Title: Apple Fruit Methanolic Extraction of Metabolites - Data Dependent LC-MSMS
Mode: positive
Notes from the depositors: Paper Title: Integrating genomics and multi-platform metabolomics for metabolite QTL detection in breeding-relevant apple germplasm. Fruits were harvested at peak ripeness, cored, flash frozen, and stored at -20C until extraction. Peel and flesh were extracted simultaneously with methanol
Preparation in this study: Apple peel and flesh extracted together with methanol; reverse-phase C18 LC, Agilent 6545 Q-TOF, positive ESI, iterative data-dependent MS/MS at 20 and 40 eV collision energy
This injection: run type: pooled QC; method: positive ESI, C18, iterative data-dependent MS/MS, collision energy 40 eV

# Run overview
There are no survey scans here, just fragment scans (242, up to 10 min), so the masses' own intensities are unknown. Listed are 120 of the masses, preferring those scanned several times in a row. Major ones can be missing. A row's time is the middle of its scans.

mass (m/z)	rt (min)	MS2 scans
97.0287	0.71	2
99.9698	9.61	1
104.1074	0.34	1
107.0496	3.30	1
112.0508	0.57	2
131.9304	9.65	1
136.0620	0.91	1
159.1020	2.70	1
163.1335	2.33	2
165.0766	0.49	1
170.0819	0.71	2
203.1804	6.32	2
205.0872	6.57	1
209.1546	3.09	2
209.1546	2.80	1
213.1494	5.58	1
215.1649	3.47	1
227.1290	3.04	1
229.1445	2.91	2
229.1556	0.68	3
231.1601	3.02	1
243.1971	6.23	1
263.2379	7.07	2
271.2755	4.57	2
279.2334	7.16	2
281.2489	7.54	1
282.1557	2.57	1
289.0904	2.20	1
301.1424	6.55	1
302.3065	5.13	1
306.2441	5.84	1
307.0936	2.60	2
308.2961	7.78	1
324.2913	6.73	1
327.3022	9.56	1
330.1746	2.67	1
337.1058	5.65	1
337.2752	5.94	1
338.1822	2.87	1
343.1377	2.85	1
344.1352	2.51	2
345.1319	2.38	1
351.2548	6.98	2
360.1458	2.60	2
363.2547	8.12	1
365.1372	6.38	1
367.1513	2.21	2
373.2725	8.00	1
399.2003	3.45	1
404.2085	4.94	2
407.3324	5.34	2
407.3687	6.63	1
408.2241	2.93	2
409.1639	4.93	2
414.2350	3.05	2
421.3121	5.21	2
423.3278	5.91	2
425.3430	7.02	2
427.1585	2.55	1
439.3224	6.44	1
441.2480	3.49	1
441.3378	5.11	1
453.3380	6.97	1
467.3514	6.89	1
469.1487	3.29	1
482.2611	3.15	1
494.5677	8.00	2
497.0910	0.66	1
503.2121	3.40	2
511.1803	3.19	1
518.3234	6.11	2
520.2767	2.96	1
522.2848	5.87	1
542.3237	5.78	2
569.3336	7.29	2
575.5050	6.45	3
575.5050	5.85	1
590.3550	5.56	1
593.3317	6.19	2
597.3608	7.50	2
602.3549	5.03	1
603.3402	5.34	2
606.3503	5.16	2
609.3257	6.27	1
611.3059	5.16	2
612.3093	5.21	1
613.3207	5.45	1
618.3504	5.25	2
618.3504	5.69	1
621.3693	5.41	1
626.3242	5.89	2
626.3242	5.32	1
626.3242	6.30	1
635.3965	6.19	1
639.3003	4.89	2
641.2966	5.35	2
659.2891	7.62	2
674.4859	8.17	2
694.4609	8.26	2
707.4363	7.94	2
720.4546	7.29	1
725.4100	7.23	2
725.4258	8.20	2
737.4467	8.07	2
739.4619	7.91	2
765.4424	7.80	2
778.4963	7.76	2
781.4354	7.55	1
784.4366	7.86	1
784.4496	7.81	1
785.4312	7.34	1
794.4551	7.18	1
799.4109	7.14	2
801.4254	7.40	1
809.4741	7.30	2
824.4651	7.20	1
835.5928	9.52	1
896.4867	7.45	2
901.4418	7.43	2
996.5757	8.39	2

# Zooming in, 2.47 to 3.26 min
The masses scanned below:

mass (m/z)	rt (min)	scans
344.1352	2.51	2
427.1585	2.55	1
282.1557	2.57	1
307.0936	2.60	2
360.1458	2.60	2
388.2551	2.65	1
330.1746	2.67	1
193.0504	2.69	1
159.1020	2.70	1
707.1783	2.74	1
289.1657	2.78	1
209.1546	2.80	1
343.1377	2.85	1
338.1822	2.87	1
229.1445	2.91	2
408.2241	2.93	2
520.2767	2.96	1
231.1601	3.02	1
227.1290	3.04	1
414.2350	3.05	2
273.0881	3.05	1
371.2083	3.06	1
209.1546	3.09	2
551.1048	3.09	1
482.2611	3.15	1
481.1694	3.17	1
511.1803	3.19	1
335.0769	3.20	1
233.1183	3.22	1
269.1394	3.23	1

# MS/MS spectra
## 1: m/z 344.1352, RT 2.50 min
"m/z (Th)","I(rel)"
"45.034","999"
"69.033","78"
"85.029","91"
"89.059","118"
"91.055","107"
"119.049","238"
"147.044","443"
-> [M+NH4]+ of C15H18O8; a weak lead is O=C(O)C=Cc1ccc(OC2OC(CO)C(O)C(O)C2O)cc1 or something close to it. A better scan would help confirm this. (p = 0.68).
Possible structures for C15H18O8 [M+NH4]+ (probability):
  31% O=C(O)C=Cc1ccc(OC2OC(CO)C(O)C(O)C2O)cc1
  8% O=C(C=Cc1ccccc1O)OC1OC(CO)C(O)C(O)C1O
  5% Coumaroyl Hexoside, O=C(C=Cc1ccc(O)cc1)OC1OC(CO)C(O)C(O)C1O
  56% none of these
Peak assignments:
  147.044: C9H7O2+ (C6H15NO6 lost)
  119.049: C8H7O+
  91.055: C7H7+
  89.059: C4H9O2+
  85.029: C4H5O2+
  69.033: C4H5O+
  45.034: C2H5O+

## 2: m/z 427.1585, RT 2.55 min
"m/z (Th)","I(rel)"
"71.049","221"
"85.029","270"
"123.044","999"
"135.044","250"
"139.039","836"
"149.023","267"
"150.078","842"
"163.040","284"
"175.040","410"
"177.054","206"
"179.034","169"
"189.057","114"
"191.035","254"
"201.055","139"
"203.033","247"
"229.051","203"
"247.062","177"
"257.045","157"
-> C16H23N6O8+; most likely C16H22N6O8 as [M+H]+. No structure assigned. A better scan would help confirm this. (p = 0.77).
Possible structures for C16H22N6O8 [M+H]+ (probability):
  38% CC(O)C(NC(=O)N(C)c1ncnc2c1ncn2C1OC(CO)C(O)C1O)C(=O)O
  62% none of these
Peak assignments:
  201.055: C12H9O3+
  179.034: C9H7O4+
  177.054: C10H9O3+
  175.040: C10H7O3+
  163.040: C9H7O3+
  150.078: C6H8N5+
  149.023: C8H5O3+
  139.039: C7H7O3+
  135.044: C8H7O2+
  123.044: C7H7O2+
  85.029: C4H5O2+
  71.049: C4H7O+

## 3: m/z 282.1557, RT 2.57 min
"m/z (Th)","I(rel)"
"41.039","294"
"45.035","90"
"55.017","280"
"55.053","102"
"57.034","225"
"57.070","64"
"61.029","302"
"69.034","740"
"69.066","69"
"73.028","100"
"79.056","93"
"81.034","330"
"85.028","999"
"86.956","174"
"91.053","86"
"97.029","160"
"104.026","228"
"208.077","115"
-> Best ion formula, uncertain: C11H24NO7+. This ion alone may not settle the call. (p = 0.51).
Peak assignments:
  104.026: C7H4O+•
  97.029: C5H5O2+
  85.028: C4H5O2+
  81.034: C5H5O+
  73.028: C3H5O2+
  69.034: C4H5O+
  61.029: C2H5O2+
  57.070: C4H9+
  57.034: C3H5O+
  55.017: C3H3O+
  41.039: C3H5+

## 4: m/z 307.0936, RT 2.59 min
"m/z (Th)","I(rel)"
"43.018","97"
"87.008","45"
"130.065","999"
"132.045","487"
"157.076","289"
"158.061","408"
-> C14H15N2O6+; most likely C14H14N2O6 as [M+H]+. No structure assigned. (p = 0.93).
Possible structures for C14H14N2O6 [M+H]+ (probability):
  15% O=C(O)CC(=O)NC(CC1C(=O)Nc2ccccc21)C(=O)O (in silico)
  85% none of these
Peak assignments:
  158.061: C10H8NO+ (C4H7NO5 lost)
  157.076: C10H9N2+ (C4H6O6 lost)
  132.045: C8H6NO+ (C6H9NO5 lost)
  130.065: C9H8N+ (C5H7NO6 lost)
  87.008: C3H3O3+
  43.018: C2H3O+

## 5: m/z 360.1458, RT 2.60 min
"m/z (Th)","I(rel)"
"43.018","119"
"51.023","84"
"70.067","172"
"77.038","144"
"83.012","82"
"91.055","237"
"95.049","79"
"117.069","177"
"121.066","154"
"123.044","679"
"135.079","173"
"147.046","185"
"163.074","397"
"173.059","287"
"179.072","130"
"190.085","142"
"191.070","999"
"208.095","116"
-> Ion formula C19H22NO6+; adduct and structure open. (p = 0.99).
Peak assignments:
  191.070: C11H11O3+ (C8H11NO3 lost)
  173.059: C11H9O2+ (C8H13NO4 lost)
  123.044: C7H7O2+
  121.066: C8H9O+
  117.069: C9H9+
  95.049: C6H7O+
  91.055: C7H7+
  83.012: C4H3O2+
  77.038: C6H5+
  51.023: C4H3+
  43.018: C2H3O+

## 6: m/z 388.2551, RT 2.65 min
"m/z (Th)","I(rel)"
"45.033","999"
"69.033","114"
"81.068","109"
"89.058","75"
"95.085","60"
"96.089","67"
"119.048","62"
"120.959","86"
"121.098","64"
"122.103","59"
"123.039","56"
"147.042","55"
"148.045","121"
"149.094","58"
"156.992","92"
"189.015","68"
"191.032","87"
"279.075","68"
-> Small ions: 95.085 C7H11+, 45.033 C2H5O+.

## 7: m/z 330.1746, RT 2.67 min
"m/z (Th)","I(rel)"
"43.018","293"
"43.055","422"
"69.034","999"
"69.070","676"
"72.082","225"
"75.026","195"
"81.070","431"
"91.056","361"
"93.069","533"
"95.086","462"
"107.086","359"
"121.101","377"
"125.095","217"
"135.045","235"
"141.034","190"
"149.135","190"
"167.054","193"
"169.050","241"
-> Best ion formula, uncertain: C16H28NO4S+. (p = 0.77).
Peak assignments:
  169.050: C8H9O4+ (C8H19NS lost)
  167.054: C9H11OS+ (C7H17NO3 lost)
  135.045: C8H7O2+
  125.095: C8H13O+
  121.101: C9H13+
  107.086: C8H11+
  95.086: C7H11+
  93.069: C7H9+
  81.070: C6H9+
  75.026: C3H7S+
  72.082: C4H10N+
  69.070: C5H9+
  69.034: C4H5O+
  43.055: C3H7+
  43.018: C2H3O+

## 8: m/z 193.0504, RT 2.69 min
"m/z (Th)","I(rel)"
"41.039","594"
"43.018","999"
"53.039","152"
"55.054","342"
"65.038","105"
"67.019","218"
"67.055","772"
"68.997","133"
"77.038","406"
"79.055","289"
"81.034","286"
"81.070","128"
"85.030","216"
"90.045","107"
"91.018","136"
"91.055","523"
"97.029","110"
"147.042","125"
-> Ion formula C10H9O4+; adduct and structure open. (p = 1.00).
Possible structures for C10H8O4 [M+H]+ (probability):
  17% Noreugenin, Cc1cc(=O)c2c(O)cc(O)cc2o1
  10% 4,6-dihydroxy-3-methyl-1-benzofuran-2-carbaldehyde, Cc1c(C=O)oc2cc(O)cc(O)c12
  73% none of these
Peak assignments:
  97.029: C5H5O2+ (C5H4O2 lost)
  91.055: C7H7+ (C3H2O4 lost)
  81.034: C5H5O+ (C5H4O3 lost)
  79.055: C6H7+ (C4H2O4 lost)
  77.038: C6H5+ (C4H4O4 lost)
  68.997: C3HO2+ (C7H8O2 lost)
  53.039: C4H5+ (C6H4O4 lost)
  43.018: C2H3O+ (C8H6O3 lost)
  41.039: C3H5+ (C7H4O4 lost)

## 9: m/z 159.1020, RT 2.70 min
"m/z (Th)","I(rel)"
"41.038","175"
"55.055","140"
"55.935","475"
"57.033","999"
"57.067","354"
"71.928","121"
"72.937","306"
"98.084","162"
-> Best ion formula, uncertain: C8H15O3+. This ion alone may not settle the call. Some main peaks are unassigned, so the spectrum may be mixed.

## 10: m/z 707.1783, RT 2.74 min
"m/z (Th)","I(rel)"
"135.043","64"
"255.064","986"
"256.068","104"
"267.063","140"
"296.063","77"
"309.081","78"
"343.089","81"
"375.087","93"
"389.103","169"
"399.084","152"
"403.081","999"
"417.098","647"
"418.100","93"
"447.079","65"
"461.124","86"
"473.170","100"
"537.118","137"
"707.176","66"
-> Candidate ion formulas, none certain: C34H31N2O15+ 0.10.

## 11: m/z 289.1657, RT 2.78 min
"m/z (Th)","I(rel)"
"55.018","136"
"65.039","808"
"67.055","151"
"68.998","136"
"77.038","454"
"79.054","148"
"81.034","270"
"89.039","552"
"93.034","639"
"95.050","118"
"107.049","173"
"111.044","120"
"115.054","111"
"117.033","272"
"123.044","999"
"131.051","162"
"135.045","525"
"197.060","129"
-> Best ion formula, uncertain: C14H25O6+. (p = 0.53).
Peak assignments:
  135.045: C8H7O2+
  123.044: C7H7O2+
  117.033: C8H5O+
  115.054: C9H7+
  111.044: C6H7O2+ (C8H18O4 lost)
  107.049: C7H7O+
  95.050: C6H7O+ (C8H18O5 lost)
  93.034: C6H5O+
  89.039: C7H5+
  81.034: C5H5O+
  79.054: C6H7+
  77.038: C6H5+
  68.998: C3HO2+
  67.055: C5H7+
  65.039: C5H5+
  55.018: C3H3O+

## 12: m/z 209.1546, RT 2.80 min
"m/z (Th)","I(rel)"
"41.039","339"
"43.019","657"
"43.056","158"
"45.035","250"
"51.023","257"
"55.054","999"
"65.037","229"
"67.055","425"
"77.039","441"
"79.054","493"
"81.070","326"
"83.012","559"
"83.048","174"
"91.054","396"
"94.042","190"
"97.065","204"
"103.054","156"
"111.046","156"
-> Ion formula C13H21O2+; adduct and structure open. (p = 1.00).
Peak assignments:
  103.054: C8H7+
  97.065: C6H9O+ (C7H12O lost)
  94.042: C6H6O+•
  91.054: C7H7+ (C6H14O2 lost)
  83.048: C5H7O+ (C8H14O lost)
  83.012: C4H3O2+ (C9H18 lost)
  81.070: C6H9+ (C7H12O2 lost)
  79.054: C6H7+ (C7H14O2 lost)
  77.039: C6H5+ (C7H16O2 lost)
  67.055: C5H7+ (C8H14O2 lost)
  55.054: C4H7+ (C9H14O2 lost)
  51.023: C4H3+ (C9H18O2 lost)
  41.039: C3H5+ (C10H16O2 lost)

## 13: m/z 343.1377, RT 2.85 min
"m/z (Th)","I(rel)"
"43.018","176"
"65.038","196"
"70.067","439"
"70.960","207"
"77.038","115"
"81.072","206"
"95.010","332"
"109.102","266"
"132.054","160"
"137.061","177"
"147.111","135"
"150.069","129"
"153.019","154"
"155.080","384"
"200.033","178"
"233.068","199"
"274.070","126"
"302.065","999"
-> Ion formula C14H24NaO8+; adduct and structure open. A better scan would help confirm this. Some main peaks are unassigned, so the spectrum may be mixed.

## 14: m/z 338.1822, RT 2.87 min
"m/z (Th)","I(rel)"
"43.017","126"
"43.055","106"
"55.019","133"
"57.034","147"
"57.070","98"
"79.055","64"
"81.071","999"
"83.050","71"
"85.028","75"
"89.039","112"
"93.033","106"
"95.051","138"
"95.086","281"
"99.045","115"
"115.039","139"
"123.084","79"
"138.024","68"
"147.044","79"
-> Candidate ion formulas, none certain: C14H28NO8+ 0.64. The first would be C14H24O8 as [M+NH4]+. Under C14H28NO8+: assigned product ions: 147.044 C9H7O2+, 115.039 C5H7O3+, 99.045 C5H7O2+, 95.086 C7H11+, 89.039 C7H5+, 85.028 C4H5O2+, 83.050 C5H7O+, 81.071 C6H9+, 79.055 C6H7+, 57.070 C4H9+, 57.034 C3H5O+, 43.055 C3H7+, 43.017 C2H3O+.

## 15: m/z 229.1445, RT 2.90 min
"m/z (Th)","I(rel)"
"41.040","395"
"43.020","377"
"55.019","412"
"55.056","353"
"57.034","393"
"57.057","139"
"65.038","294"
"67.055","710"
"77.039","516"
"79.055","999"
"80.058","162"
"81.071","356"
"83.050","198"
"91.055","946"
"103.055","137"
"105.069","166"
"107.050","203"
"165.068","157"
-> Ion formula C12H21O4+; adduct and structure open. (p = 0.98).
Peak assignments:
  107.050: C7H7O+
  103.055: C8H7+
  91.055: C7H7+
  81.071: C6H9+ (C6H12O4 lost)
  79.055: C6H7+ (C6H14O4 lost)
  77.039: C6H5+
  67.055: C5H7+ (C7H14O4 lost)
  65.038: C5H5+ (C7H16O4 lost)
  57.034: C3H5O+ (C9H16O3 lost)
  55.019: C3H3O+ (C9H18O3 lost)

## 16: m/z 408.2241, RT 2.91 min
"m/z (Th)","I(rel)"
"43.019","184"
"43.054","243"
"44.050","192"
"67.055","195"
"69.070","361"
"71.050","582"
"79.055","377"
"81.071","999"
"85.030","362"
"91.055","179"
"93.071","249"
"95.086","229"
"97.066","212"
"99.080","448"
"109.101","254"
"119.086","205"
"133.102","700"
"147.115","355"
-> C18H34NO9+; most likely C18H30O9 as [M+NH4]+. No structure assigned. A better scan would help confirm this. (p = 0.90).
Peak assignments:
  133.102: C10H13+
  119.086: C9H11+
  109.101: C8H13+
  99.080: C6H11O+
  95.086: C7H11+
  93.071: C7H9+
  91.055: C7H7+
  81.071: C6H9+
  79.055: C6H7+
  71.050: C4H7O+
  69.070: C5H9+
  67.055: C5H7+
  43.054: C3H7+

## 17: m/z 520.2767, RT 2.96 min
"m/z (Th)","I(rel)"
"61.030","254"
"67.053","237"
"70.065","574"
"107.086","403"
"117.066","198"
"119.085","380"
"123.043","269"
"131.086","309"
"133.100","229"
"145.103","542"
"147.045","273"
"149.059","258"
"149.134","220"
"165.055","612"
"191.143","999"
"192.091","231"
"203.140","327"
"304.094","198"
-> Small ions: 149.134 C11H17+, 131.086 C10H11+, 119.085 C9H11+, 117.066 C4H9N2O2+, 107.086 C8H11+, 70.065 C4H8N+. Often a marker: 70.065 (proline immonium); isomers are possible.

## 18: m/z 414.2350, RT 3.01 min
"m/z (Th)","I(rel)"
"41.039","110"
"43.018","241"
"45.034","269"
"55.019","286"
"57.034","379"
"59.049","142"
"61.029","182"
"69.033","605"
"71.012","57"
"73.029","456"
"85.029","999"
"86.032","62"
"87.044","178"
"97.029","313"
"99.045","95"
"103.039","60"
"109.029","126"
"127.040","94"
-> [M+NH4]+ of C17H32O10; a weak lead is hexyl 6-O-pentopyranosylhexopyranoside, CCCCCCOC1OC(COC2OCC(O)C(O)C2O)C(O)C(O)C1O or something close to it. (p = 0.57). Class: Fatty Acyls.
Peak assignments:
  127.040: C6H7O3+
  109.029: C6H5O2+
  103.039: C4H7O3+
  99.045: C5H7O2+
  97.029: C5H5O2+
  87.044: C4H7O2+
  85.029: C4H5O2+
  73.029: C3H5O2+
  71.012: C3H3O2+
  69.033: C4H5O+
  61.029: C2H5O2+
  59.049: C3H7O+
  57.034: C3H5O+
  55.019: C3H3O+
  45.034: C2H5O+
  43.018: C2H3O+
  41.039: C3H5+

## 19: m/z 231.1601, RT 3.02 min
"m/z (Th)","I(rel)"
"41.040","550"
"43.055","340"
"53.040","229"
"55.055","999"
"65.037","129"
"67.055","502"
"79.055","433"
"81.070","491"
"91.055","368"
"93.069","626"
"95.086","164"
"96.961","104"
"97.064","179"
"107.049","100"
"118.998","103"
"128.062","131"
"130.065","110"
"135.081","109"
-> C12H23O4+; most likely C12H22O4 as [M+H]+. No structure assigned. (p = 0.73).
Peak assignments:
  135.081: C9H11O+
  107.049: C7H7O+
  95.086: C7H11+ (C5H12O4 lost)
  93.069: C7H9+
  91.055: C7H7+
  81.070: C6H9+ (C6H14O4 lost)
  79.055: C6H7+
  67.055: C5H7+ (C7H16O4 lost)
  55.055: C4H7+ (C8H16O4 lost)
  53.040: C4H5+ (C8H18O4 lost)
  43.055: C3H7+ (C9H16O4 lost)

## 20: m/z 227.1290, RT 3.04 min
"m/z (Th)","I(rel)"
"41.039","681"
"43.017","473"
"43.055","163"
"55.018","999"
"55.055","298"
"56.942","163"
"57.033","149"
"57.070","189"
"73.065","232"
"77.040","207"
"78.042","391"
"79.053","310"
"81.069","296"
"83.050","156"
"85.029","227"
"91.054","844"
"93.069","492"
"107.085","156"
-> Ion formula C12H19O4+; adduct and structure open. (p = 0.97).
Peak assignments:
  93.069: C7H9+ (C5H10O4 lost)
  91.054: C7H7+ (C5H12O4 lost)
  85.029: C4H5O2+ (C8H14O2 lost)
  83.050: C5H7O+ (C7H12O3 lost)
  77.040: C6H5+ (C6H14O4 lost)
  73.065: C4H9O+ (C8H10O3 lost)
  57.070: C4H9+ (C8H10O4 lost)
  57.033: C3H5O+ (C9H14O3 lost)
  55.055: C4H7+ (C8H12O4 lost)
  55.018: C3H3O+ (C9H16O3 lost)
  43.055: C3H7+ (C9H12O4 lost)
  43.017: C2H3O+ (C10H16O3 lost)
  41.039: C3H5+ (C9H14O4 lost)

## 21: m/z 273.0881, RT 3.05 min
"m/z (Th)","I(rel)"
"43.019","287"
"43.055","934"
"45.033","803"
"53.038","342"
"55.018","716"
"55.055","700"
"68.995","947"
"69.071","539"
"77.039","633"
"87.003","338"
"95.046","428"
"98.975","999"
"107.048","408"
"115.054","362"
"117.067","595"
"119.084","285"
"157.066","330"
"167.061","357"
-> Best ion formula, uncertain: C14H13N2O4+. A better scan would help confirm this.

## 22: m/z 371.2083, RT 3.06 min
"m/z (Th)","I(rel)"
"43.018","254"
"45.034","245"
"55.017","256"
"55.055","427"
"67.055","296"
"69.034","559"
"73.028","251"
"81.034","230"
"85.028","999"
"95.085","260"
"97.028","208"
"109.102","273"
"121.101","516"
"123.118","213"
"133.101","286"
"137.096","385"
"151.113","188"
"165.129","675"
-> Best ion formula, uncertain: C19H31O7+. (p = 0.80).
Peak assignments:
  165.129: C11H17O+
  151.113: C10H15O+
  137.096: C9H13O+
  133.101: C10H13+
  121.101: C9H13+
  109.102: C8H13+
  97.028: C5H5O2+
  95.085: C7H11+
  85.028: C4H5O2+
  81.034: C5H5O+
  73.028: C3H5O2+
  69.034: C4H5O+
  67.055: C5H7+
  55.055: C4H7+
  45.034: C2H5O+
  43.018: C2H3O+

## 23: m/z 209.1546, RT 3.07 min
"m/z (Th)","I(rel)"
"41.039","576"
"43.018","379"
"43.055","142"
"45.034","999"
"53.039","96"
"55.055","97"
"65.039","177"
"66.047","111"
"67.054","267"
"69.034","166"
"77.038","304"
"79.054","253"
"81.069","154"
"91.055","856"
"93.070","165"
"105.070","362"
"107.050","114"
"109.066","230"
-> Ion formula C13H21O2+; adduct and structure open. (p = 1.00).
Peak assignments:
  109.066: C7H9O+ (C6H12O lost)
  107.050: C7H7O+ (C6H14O lost)
  105.070: C8H9+ (C5H12O2 lost)
  93.070: C7H9+ (C6H12O2 lost)
  91.055: C7H7+ (C6H14O2 lost)
  81.069: C6H9+ (C7H12O2 lost)
  79.054: C6H7+ (C7H14O2 lost)
  77.038: C6H5+ (C7H16O2 lost)
  69.034: C4H5O+ (C9H16O lost)
  67.054: C5H7+ (C8H14O2 lost)
  65.039: C5H5+ (C8H16O2 lost)
  55.055: C4H7+ (C9H14O2 lost)
  53.039: C4H5+ (C9H16O2 lost)
  45.034: C2H5O+ (C11H16O lost)
  43.055: C3H7+ (C10H14O2 lost)
  43.018: C2H3O+ (C11H18O lost)
  41.039: C3H5+ (C10H16O2 lost)

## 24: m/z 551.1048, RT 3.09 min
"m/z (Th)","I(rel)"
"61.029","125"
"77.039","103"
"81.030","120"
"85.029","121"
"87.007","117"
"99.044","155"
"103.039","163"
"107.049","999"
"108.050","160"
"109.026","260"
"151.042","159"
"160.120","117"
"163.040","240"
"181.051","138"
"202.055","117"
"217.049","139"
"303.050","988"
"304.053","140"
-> Best ion formula, uncertain: C24H23O15+. (p = 0.80).
Peak assignments:
  303.050: C15H11O7+
  217.049: C12H9O4+
  163.040: C9H7O3+
  107.049: C7H7O+
  103.039: C4H7O3+
  99.044: C5H7O2+
  85.029: C4H5O2+
  77.039: C6H5+
  61.029: C2H5O2+

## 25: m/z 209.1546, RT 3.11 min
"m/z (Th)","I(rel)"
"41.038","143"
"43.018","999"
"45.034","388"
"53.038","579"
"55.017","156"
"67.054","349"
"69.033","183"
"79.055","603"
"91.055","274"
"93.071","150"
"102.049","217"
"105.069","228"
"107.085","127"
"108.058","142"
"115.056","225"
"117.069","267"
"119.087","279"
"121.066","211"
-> Ion formula C13H21O2+; adduct and structure open. (p = 1.00).
Peak assignments:
  121.066: C8H9O+ (C5H12O lost)
  107.085: C8H11+ (C5H10O2 lost)
  91.055: C7H7+ (C6H14O2 lost)
  79.055: C6H7+ (C7H14O2 lost)
  69.033: C4H5O+ (C9H16O lost)
  67.054: C5H7+ (C8H14O2 lost)
  55.017: C3H3O+ (C10H18O lost)
  53.038: C4H5+ (C9H16O2 lost)
  45.034: C2H5O+ (C11H16O lost)
  43.018: C2H3O+ (C11H18O lost)

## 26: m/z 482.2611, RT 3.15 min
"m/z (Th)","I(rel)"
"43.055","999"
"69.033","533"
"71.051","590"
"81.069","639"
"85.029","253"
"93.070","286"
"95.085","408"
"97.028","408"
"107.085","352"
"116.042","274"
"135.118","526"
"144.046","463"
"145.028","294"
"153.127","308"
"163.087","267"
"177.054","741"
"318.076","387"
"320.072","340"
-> Small ions: 95.085 C7H11+, 93.070 C7H9+, 85.029 C4H5O2+, 81.069 C6H9+, 43.055 C3H7+.

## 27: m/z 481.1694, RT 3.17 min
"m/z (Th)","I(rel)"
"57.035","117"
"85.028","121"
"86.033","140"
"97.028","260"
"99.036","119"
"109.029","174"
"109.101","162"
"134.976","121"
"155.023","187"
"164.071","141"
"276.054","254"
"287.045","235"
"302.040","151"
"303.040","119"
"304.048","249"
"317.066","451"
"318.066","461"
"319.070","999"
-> Best ion formula, uncertain: C21H30NaO11+. This ion alone may not settle the call. Some main peaks are unassigned, so the spectrum may be mixed.

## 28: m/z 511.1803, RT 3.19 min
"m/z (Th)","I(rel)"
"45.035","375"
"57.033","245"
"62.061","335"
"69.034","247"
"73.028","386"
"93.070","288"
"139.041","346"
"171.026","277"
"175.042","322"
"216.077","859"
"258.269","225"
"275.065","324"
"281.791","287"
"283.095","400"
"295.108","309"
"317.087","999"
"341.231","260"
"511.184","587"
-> Small ions: 93.070 C7H9+, 69.034 C4H5O+, 57.033 C3H5O+.

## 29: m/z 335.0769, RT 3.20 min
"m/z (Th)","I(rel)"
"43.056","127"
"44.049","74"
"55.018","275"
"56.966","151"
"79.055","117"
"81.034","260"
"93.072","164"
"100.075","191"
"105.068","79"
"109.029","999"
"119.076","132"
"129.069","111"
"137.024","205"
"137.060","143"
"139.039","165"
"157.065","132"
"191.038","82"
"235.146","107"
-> Best ion formula, uncertain: C16H15O8+. (p = 0.80).
Possible structures for C16H14O8 [M+H]+ (probability):
  32% jaboticabin, COC(=O)Cc1c(O)cc(O)cc1OC(=O)c1ccc(O)c(O)c1
  9% ethyl 2-(3,4-dihydroxybenzoyl)oxy-4,6-dihydroxybenzoate, CCOC(=O)c1c(O)cc(O)cc1OC(=O)c1ccc(O)c(O)c1
  6% O=C(O)CCc1c(O)cc(O)cc1OC(=O)c1ccc(O)c(O)c1
  53% none of these
Peak assignments:
  157.065: C11H9O+ (C5H6O7 lost)
  139.039: C7H7O3+ (C9H8O5 lost)
  137.060: C8H9O2+ (C8H6O6 lost)
  137.024: C7H5O3+ (C9H10O5 lost)
  109.029: C6H5O2+
  81.034: C5H5O+
  79.055: C6H7+
  55.018: C3H3O+

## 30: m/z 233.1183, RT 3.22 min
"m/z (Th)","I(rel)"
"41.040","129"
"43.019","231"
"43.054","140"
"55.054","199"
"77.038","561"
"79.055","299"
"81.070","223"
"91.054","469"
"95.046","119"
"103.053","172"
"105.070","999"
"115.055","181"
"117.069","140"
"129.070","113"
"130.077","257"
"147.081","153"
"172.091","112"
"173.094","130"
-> C14H17O3+; most likely C14H16O3 as [M+H]+. No structure assigned. (p = 0.85).
Possible structures for C14H16O3 [M+H]+ (probability):
  20% fraxinellone, CC1=C2C(=O)OC(c3ccoc3)C2(C)CCC1
  80% none of these
Peak assignments:
  147.081: C10H11O+ (C4H6O2 lost)
  130.077: C10H10+•
  129.070: C10H9+ (C4H8O3 lost)
  115.055: C9H7+ (C5H10O3 lost)
  105.070: C8H9+ (C6H8O3 lost)
  91.054: C7H7+ (C7H10O3 lost)
  81.070: C6H9+ (C8H8O3 lost)
  79.055: C6H7+ (C8H10O3 lost)
  77.038: C6H5+ (C8H12O3 lost)
  55.054: C4H7+ (C10H10O3 lost)
  43.054: C3H7+ (C11H10O3 lost)
  43.019: C2H3O+ (C12H14O2 lost)

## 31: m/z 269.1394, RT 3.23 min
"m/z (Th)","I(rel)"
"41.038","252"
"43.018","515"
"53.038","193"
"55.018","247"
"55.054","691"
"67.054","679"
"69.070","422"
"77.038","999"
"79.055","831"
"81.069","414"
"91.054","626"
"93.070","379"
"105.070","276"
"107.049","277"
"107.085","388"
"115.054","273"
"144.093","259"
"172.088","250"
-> C14H21O5+; most likely C14H20O5 as [M+H]+. No structure assigned. (p = 0.84).
Peak assignments:
  172.088: C12H12O+•
  144.093: C11H12+•
  115.054: C9H7+
  107.049: C7H7O+ (C7H14O4 lost)
  105.070: C8H9+ (C6H12O5 lost)
  93.070: C7H9+ (C7H12O5 lost)
  91.054: C7H7+ (C7H14O5 lost)
  81.069: C6H9+ (C8H12O5 lost)
  79.055: C6H7+ (C8H14O5 lost)
  77.038: C6H5+ (C8H16O5 lost)
  69.070: C5H9+
  67.054: C5H7+
  55.054: C4H7+
  55.018: C3H3O+
  53.038: C4H5+
  43.018: C2H3O+
  41.038: C3H5+

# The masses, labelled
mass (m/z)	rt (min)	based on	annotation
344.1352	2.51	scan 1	tentatively O=C(O)C=Cc1ccc(OC2OC(CO)C(O)C(O)C2O)cc1 or an isomer, C15H18O8 [M+NH4]+
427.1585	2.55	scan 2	probably C16H22N6O8 [M+H]+
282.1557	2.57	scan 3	tentatively C11H24NO7+
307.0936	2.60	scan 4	probably C14H14N2O6 [M+H]+
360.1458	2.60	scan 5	C19H22NO6+
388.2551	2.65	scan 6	no label
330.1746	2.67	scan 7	tentatively C16H28NO4S+
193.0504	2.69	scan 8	C10H9O4+
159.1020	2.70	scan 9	tentatively C8H15O3+ (the spectrum may be mixed)
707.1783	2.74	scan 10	no label
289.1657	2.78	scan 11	tentatively C14H25O6+
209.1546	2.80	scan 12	C13H21O2+
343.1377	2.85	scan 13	probably C14H24NaO8+ (the spectrum may be mixed)
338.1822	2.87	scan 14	no label
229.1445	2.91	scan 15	C12H21O4+
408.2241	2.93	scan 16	probably C18H30O9 [M+NH4]+
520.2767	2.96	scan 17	no label
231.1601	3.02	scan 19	probably C12H22O4 [M+H]+
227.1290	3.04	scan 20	C12H19O4+
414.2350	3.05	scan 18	tentatively hexyl 6-O-pentopyranosylhexopyranoside or an isomer, C17H32O10 [M+NH4]+
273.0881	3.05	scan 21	tentatively C14H13N2O4+
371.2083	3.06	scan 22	tentatively C19H31O7+
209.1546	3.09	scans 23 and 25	C13H21O2+
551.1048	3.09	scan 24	tentatively C24H23O15+
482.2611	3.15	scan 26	no label
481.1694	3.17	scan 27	tentatively C21H30NaO11+ (the spectrum may be mixed)
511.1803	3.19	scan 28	no label
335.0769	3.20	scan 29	tentatively C16H15O8+
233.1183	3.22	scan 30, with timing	probably [M+H-2H2O]+ of the molecule that gives 269.1394 (C14H20O5)
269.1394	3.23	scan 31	probably C14H20O5 [M+H]+

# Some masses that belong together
- At 3.23 min, 2 masses probably come from one molecule, C14H20O5: 269.1394 [M+H]+ and 233.1183 [M+H-2H2O]+.